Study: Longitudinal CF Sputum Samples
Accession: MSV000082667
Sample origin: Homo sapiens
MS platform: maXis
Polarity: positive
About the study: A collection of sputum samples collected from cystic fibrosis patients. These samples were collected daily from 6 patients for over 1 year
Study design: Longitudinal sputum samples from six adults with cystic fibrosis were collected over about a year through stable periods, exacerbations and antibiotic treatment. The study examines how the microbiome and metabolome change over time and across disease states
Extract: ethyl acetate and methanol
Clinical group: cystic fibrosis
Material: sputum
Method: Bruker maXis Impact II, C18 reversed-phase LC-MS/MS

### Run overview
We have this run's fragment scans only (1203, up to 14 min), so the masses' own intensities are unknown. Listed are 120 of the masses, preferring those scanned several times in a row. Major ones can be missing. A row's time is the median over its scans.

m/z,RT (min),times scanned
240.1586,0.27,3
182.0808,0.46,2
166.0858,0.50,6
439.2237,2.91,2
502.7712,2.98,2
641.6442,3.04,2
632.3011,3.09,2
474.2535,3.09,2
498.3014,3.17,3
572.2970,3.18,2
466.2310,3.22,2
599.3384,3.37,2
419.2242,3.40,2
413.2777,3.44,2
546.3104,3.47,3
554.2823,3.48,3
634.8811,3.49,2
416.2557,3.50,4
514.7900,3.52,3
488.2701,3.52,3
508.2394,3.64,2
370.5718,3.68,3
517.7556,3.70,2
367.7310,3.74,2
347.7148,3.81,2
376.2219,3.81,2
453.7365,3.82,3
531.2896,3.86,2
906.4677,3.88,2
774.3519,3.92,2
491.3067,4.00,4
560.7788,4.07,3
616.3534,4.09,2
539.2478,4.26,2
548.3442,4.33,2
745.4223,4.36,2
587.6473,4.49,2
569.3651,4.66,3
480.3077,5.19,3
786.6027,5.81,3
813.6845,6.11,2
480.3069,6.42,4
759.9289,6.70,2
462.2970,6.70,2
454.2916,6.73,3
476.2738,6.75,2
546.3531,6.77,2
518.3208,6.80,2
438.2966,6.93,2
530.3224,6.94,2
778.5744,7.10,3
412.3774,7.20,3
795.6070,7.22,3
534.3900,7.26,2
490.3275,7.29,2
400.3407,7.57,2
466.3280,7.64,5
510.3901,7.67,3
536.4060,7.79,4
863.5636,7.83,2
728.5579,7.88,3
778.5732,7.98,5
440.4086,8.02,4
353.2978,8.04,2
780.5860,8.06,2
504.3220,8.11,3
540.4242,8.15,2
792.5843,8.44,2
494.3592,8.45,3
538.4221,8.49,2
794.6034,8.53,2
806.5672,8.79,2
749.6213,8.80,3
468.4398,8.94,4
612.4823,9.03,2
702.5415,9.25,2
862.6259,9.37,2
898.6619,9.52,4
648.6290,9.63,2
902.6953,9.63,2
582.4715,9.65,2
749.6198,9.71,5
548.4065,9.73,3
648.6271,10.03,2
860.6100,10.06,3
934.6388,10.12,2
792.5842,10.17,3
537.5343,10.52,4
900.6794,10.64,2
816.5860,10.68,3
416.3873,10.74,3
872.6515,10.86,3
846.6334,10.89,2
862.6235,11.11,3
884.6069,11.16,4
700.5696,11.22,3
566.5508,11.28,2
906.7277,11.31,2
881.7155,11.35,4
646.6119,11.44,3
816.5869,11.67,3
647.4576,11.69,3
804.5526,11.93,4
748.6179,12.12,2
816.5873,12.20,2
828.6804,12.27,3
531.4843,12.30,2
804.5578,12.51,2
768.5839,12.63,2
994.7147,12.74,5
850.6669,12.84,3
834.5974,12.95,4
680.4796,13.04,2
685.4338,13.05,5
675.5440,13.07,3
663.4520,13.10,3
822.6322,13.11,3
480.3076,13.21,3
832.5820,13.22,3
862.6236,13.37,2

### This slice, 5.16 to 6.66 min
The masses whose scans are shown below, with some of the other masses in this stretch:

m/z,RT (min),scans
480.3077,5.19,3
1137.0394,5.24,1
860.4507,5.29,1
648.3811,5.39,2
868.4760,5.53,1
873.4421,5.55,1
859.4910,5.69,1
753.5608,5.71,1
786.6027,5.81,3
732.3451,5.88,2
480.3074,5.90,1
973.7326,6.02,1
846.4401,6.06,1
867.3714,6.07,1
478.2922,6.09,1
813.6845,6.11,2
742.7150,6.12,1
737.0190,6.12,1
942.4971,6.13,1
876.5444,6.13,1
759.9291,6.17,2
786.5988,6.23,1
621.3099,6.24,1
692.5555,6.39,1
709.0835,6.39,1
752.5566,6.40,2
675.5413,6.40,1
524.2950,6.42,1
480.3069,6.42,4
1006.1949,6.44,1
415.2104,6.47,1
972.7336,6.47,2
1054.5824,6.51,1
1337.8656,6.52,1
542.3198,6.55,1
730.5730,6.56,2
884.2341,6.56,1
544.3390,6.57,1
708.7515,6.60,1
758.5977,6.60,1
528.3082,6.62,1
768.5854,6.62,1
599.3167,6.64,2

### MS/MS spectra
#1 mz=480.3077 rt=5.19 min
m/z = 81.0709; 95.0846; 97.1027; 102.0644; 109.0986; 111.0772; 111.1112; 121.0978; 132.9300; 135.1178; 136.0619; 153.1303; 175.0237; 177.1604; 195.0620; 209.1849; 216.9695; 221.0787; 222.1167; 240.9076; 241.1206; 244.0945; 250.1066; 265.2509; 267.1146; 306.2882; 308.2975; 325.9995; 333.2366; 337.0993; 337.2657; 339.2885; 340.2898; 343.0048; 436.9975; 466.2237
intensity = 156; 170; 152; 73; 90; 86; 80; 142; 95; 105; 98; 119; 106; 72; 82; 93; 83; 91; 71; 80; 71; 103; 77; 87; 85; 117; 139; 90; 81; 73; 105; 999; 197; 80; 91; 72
Lipid: LPE 18:1 (C23H46NO7P, [M+H]+).
Peak assignments:
  m/z 339.2885 C21H39O3+
  m/z 265.2509 C18H33O+
  m/z 250.1066 C13H16NO4+
  m/z 244.0945 C7H19NO6P+
  m/z 95.0846 C7H11+

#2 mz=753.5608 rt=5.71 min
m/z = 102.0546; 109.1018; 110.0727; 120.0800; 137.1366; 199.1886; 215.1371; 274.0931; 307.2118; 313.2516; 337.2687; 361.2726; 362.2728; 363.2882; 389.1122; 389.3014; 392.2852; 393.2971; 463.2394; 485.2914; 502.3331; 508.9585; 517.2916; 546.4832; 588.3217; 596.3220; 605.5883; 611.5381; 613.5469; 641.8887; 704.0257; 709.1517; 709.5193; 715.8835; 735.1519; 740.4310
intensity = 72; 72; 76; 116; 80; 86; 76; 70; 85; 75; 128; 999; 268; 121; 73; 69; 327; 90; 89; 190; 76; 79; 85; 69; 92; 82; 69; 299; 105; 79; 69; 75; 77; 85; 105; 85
By mass alone: 120.0800 C8H10N+, 102.0546 C4H8NO2+. Candidate ion formulas, none certain: C42H77N2O9+, score 0.16.

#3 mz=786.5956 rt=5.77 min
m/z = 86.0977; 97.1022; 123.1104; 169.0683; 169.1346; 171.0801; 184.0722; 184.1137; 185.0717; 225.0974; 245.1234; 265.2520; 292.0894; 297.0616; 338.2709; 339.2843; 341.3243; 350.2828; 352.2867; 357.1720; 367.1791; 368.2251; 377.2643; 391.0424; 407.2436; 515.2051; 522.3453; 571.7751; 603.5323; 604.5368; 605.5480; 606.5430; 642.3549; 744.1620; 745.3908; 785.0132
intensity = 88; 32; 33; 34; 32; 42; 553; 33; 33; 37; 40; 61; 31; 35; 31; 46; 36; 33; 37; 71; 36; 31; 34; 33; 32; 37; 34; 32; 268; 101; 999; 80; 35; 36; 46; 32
Level 3: PC 36:2 | C44H84NO8P | [M+H]+.
Peak assignments:
  m/z 606.5430 C38H72NO4+
  m/z 605.5480 C39H73O4+
  m/z 603.5323 C39H71O4+
  m/z 265.2520 C18H33O+
  m/z 171.0801 C12H11O+

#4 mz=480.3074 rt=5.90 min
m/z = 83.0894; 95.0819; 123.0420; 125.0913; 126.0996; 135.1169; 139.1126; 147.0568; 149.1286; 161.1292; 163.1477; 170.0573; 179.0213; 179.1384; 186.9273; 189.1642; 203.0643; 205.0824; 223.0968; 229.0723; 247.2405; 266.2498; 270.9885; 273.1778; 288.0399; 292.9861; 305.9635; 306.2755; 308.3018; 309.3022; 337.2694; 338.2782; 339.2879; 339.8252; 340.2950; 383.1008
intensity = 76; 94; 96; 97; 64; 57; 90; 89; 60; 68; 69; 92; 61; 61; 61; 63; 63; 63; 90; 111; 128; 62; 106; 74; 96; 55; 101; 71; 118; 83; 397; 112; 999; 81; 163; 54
lysophosphatidylethanolamine; LPE 18:1; C23H46NO7P; [M+H]+. Double-bond position and branching are not determined.
Peak assignments:
  m/z 339.2879 C21H39O3+
  m/z 247.2405 C18H31+
  m/z 223.0968 C12H15O4+
  m/z 189.1642 C14H21+
  m/z 170.0573 C4H13NO4P+
  m/z 163.1477 C12H19+
  m/z 135.1169 C10H15+

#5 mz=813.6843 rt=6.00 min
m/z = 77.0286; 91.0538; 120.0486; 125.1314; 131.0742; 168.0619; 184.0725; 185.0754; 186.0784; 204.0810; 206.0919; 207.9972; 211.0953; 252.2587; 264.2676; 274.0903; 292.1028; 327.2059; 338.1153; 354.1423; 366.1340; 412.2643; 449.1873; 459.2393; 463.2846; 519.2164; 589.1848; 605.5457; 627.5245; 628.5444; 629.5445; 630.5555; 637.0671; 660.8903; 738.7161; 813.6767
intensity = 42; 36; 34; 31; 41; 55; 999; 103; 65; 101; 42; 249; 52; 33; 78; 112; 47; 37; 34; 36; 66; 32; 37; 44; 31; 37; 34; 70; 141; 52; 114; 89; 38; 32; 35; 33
Level 3: SM 42:2;O2 | C47H93N2O6P | [M+H]+.
Peak assignments:
  m/z 813.6767 C47H94N2O6P+ (precursor)
  m/z 630.5555 C37H77NO4P+
  m/z 628.5444 C37H75NO4P+
  m/z 264.2676 C18H34N+
  m/z 204.0810 C15H10N+

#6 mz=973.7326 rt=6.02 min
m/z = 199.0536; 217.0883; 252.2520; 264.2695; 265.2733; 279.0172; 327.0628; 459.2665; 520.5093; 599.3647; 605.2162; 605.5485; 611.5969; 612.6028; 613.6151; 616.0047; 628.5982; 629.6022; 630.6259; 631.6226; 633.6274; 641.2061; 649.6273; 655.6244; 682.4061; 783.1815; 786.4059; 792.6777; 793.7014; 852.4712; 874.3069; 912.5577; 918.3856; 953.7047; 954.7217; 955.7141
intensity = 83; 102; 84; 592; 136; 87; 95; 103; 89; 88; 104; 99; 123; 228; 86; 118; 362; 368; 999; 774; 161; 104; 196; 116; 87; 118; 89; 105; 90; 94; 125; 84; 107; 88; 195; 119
Probably Hex2Cer 42:2;O2, C54H101NO13, as [M+H]+. The selected precursor is its M+1 isotope peak. (p = 0.75)

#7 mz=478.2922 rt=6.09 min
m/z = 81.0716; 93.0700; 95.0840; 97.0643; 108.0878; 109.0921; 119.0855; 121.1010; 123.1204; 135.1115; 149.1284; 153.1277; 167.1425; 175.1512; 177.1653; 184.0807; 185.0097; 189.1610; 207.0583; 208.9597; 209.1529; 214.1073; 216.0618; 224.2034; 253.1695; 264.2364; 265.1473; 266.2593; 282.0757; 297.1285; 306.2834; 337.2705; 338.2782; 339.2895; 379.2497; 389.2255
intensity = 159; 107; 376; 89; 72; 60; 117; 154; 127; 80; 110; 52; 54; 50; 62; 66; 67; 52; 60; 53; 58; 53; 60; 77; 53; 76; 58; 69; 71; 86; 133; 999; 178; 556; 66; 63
Lipid: LPE 18:2 (C23H44NO7P, [M+H]+).
Peak assignments:
  m/z 339.2895 C21H39O3+
  m/z 216.0618 C5H15NO6P+
  m/z 214.1073 C10H16NO4+
  m/z 209.1529 C13H21O2+
  m/z 167.1425 C11H19O+
  m/z 153.1277 C10H17O+
  m/z 121.1010 C9H13+
  m/z 119.0855 C9H11+
  m/z 97.0643 C6H9O+
  m/z 93.0700 C7H9+

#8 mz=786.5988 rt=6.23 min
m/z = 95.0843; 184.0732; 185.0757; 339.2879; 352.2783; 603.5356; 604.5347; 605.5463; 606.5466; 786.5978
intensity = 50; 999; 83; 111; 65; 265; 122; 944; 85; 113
PC 36:2, C44H84NO8P, [M+H]+; phosphatidylcholine by its class-specific fragments.
Peak assignments:
  m/z 786.5978 C44H85NO8P+ (precursor)
  m/z 606.5466 C38H72NO4+
  m/z 605.5463 C39H73O4+
  m/z 339.2879 C21H39O3+
  m/z 95.0843 C7H11+

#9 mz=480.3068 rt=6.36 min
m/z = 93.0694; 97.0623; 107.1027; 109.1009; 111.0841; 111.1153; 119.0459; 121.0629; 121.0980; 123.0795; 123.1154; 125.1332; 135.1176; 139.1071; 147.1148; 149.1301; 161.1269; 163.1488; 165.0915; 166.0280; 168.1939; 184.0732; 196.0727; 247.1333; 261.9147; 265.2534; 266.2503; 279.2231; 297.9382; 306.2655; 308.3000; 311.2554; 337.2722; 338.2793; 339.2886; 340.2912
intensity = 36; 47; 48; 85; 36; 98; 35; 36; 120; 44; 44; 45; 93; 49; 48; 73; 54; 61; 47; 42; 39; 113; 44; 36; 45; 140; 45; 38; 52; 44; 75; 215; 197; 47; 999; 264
The ion is C23H47NO7P+. (p = 1.00). Class: Glycerophospholipids.
Peak assignments:
  m/z 339.2886 C21H39O3+
  m/z 338.2793 C17H41NO3P+
  m/z 337.2722 C21H37O3+
  m/z 196.0727 C6H15NO4P+
  m/z 165.0915 C10H13O2+
  m/z 123.0795 C8H11O+
  m/z 109.1009 C8H13+

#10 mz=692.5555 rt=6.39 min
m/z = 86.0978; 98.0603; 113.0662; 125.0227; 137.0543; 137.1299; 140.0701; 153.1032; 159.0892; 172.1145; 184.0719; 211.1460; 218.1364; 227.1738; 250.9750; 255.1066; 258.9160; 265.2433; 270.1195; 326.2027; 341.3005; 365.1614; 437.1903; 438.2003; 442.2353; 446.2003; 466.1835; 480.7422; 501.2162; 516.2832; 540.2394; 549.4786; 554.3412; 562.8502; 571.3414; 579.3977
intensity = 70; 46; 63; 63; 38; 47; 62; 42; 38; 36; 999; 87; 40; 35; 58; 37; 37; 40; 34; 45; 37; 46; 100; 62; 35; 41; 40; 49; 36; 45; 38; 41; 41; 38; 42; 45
[M+H]+ of PC O-30:0, C38H78NO7P (rule-based lipid annotation).
Peak assignments:
  m/z 211.1460 C9H24O3P+
  m/z 140.0701 C7H10NO2+
  m/z 125.0227 C6H5O3+
  m/z 98.0603 C5H8NO+

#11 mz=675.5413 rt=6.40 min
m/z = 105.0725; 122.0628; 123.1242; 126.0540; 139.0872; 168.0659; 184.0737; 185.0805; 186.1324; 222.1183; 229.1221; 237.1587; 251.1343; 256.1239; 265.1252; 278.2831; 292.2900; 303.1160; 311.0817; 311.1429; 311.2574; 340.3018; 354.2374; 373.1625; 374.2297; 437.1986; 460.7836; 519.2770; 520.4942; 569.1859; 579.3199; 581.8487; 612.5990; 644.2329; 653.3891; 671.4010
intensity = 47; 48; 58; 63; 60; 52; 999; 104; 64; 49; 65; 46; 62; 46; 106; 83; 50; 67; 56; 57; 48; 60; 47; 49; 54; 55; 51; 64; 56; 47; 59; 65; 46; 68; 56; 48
[M+H]+ of SM 32:1;O2, C37H75N2O6P (rule-based lipid annotation).
Peak assignments:
  m/z 354.2374 C16H37NO5P+
  m/z 311.2574 C19H35O3+
  m/z 278.2831 C19H36N+
  m/z 237.1587 C13H21N2O2+
  m/z 229.1221 C15H17O2+
  m/z 168.0659 C8H10NO3+
  m/z 126.0540 C6H8NO2+

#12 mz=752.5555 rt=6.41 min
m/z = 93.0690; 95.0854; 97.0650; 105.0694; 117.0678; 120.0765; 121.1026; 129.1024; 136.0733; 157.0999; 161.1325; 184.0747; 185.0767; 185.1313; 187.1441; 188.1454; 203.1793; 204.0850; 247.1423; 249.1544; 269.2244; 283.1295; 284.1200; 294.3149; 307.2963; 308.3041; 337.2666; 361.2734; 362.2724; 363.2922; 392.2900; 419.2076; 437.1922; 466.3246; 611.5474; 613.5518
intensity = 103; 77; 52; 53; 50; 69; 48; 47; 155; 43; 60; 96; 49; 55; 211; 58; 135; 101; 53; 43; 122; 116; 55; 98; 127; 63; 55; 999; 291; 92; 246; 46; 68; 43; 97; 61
The ion is C43H79NO7P+. (p = 0.99). Class: Glycerophospholipids.
Peak assignments:
  m/z 613.5518 C41H73O3+
  m/z 392.2900 C20H43NO4P+
  m/z 361.2734 C23H37O3+
  m/z 294.3149 C20H40N+
  m/z 283.1295 C11H24O6P+
  m/z 269.2244 C20H29+
  m/z 203.1793 C15H23+
  m/z 185.1313 C14H17+
  m/z 161.1325 C12H17+
  m/z 157.0999 C12H13+
  m/z 105.0694 C8H9+
  m/z 97.0650 C6H9O+
  m/z 95.0854 C7H11+
  m/z 93.0690 C7H9+

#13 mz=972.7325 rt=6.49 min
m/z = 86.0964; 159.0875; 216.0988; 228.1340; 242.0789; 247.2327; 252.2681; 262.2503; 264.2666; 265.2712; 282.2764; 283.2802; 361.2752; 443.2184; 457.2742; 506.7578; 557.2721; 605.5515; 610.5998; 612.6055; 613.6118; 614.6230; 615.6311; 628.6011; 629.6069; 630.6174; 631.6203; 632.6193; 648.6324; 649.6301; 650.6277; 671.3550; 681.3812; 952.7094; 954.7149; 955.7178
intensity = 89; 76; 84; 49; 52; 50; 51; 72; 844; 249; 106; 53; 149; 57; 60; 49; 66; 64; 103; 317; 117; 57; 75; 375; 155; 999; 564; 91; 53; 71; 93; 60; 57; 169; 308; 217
Ion C54H102NO13+, likely [M+H]+ of C54H101NO13; structure open. (p = 0.94). Class: Sphingolipids.
Peak assignments:
  m/z 630.6174 C42H80NO2+
  m/z 628.6011 C42H78NO2+
  m/z 614.6230 C42H80NO+
  m/z 612.6055 C42H78NO+
  m/z 610.5998 C43H78O+•
  m/z 605.5515 C39H73O4+
  m/z 457.2742 C31H37O3+
  m/z 443.2184 C29H31O4+
  m/z 361.2752 C26H35N+•
  m/z 264.2666 C18H34N+
  m/z 252.2681 C17H34N+
  m/z 86.0964 C5H12N+

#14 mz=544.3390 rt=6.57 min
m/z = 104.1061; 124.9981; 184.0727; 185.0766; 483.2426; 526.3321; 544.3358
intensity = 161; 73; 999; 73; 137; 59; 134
Level 3: LPC 20:4 | C28H50NO7P | [M+H]+. The chain is known only by its carbons and double bonds.
Peak assignments:
  m/z 544.3358 C28H51NO7P+ (precursor)
  m/z 104.1061 C5H14NO+

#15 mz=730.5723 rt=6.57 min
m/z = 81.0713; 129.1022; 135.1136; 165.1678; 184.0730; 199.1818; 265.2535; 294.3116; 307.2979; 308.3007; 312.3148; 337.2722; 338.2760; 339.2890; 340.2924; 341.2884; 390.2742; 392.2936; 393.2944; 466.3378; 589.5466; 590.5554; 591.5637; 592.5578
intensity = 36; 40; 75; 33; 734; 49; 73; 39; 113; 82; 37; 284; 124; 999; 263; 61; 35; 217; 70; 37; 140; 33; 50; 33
The ion is C41H81NO7P+. (p = 1.00). Class: Glycerophospholipids.
Peak assignments:
  m/z 392.2936 C27H38NO+
  m/z 339.2890 C21H39O3+
  m/z 337.2722 C21H37O3+
  m/z 307.2979 C21H39O+

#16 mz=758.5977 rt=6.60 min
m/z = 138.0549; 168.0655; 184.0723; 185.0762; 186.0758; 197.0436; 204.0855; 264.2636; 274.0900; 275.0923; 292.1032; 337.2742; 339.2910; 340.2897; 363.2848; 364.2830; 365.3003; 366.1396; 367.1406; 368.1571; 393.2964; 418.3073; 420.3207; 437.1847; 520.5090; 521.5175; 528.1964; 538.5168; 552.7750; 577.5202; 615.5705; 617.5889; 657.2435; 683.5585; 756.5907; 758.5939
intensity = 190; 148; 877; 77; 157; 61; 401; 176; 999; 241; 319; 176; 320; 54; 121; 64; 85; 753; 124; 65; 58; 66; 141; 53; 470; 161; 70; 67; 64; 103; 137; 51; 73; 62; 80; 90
By mass alone: 168.0655 C8H10NO3+, 138.0549 C7H8NO2+.

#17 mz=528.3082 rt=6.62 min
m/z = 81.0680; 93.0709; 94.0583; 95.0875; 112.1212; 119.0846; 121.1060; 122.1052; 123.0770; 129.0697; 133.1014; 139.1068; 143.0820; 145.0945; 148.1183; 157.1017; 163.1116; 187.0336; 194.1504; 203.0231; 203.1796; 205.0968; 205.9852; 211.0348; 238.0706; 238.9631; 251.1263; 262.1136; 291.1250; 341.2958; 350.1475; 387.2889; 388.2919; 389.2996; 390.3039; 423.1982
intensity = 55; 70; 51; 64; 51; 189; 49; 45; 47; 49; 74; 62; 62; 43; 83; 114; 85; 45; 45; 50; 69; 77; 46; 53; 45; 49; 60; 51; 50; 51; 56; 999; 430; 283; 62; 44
[M+H]+ of LPE 22:5, C27H46NO7P (rule-based lipid annotation). Double-bond position and branching are not determined.
Peak assignments:
  m/z 387.2889 C25H39O3+
  m/z 251.1263 C14H19O4+
  m/z 205.9852 C5H5NO6P+
  m/z 203.1796 C15H23+
  m/z 163.1116 C11H15O+
  m/z 133.1014 C10H13+
  m/z 129.0697 C10H9+
  m/z 119.0846 C9H11+

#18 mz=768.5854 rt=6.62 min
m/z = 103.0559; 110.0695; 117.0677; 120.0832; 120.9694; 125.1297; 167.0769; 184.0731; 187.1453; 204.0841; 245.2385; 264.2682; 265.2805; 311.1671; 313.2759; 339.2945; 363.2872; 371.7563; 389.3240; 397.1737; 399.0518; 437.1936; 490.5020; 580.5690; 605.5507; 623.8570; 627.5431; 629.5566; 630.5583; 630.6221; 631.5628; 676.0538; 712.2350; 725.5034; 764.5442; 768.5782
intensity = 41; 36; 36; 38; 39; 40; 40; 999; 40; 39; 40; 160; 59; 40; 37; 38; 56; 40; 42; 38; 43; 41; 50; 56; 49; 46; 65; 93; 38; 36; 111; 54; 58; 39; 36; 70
ether phosphatidylcholine; PC O-36:4; C44H82NO7P; [M+H]+.
Peak assignments:
  m/z 631.5628 C41H75O4+
  m/z 627.5431 C38H76O4P+
  m/z 605.5507 C39H73O4+
  m/z 363.2872 C23H39O3+
  m/z 264.2682 C18H34N+

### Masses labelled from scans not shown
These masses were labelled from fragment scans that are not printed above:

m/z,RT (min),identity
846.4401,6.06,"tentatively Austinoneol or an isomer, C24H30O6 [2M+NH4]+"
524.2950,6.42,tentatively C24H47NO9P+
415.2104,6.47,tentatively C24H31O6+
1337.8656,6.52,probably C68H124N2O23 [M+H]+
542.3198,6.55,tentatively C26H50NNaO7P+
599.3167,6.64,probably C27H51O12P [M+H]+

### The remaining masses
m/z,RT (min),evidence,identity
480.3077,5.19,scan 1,"LPE 18:1, C23H46NO7P [M+H]+"
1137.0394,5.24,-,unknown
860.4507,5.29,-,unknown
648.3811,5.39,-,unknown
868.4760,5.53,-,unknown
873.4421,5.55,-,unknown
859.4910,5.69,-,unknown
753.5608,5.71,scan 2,unknown
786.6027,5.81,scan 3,"PC 36:2, C44H84NO8P [M+H]+"
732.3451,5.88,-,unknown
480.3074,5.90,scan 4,"LPE 18:1, C23H46NO7P [M+H]+"
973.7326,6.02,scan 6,perhaps an isotope peak of C54H102NO13+
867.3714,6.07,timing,probably [2M+K]+ of the molecule that gives 846.4401 (tentatively Austinoneol or an isomer)
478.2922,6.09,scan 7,"LPE 18:2, C23H44NO7P [M+H]+"
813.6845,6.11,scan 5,"SM 42:2;O2, C47H93N2O6P [M+H]+"
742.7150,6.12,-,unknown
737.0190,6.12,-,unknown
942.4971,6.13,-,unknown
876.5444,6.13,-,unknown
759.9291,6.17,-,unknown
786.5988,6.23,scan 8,"PC 36:2, C44H84NO8P [M+H]+"
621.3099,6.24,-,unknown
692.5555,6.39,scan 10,"PC O-30:0, C38H78NO7P [M+H]+"
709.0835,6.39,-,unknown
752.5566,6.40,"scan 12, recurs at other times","C43H79NO7P+ (perhaps background, or a peak's tail)"
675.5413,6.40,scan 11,"SM 32:1;O2, C37H75N2O6P [M+H]+"
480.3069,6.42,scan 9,C23H47NO7P+
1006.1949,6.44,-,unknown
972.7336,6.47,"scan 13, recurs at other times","probably C54H101NO13 [M+H]+ (perhaps background, or a peak's tail)"
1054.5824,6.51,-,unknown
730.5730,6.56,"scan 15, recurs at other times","C41H81NO7P+ (perhaps background, or a peak's tail)"
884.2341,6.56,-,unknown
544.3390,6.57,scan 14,"LPC 20:4, C28H50NO7P [M+H]+"
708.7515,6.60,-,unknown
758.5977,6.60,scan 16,unknown
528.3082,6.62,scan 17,"LPE 22:5, C27H46NO7P [M+H]+"
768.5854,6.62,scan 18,"PC O-36:4, C44H82NO7P [M+H]+"

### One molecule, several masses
- At 6.06 min, 2 masses probably come from one molecule, tentatively Austinoneol or an isomer (C24H30O6): 846.4401 [2M+NH4]+ and 867.3714 [2M+K]+.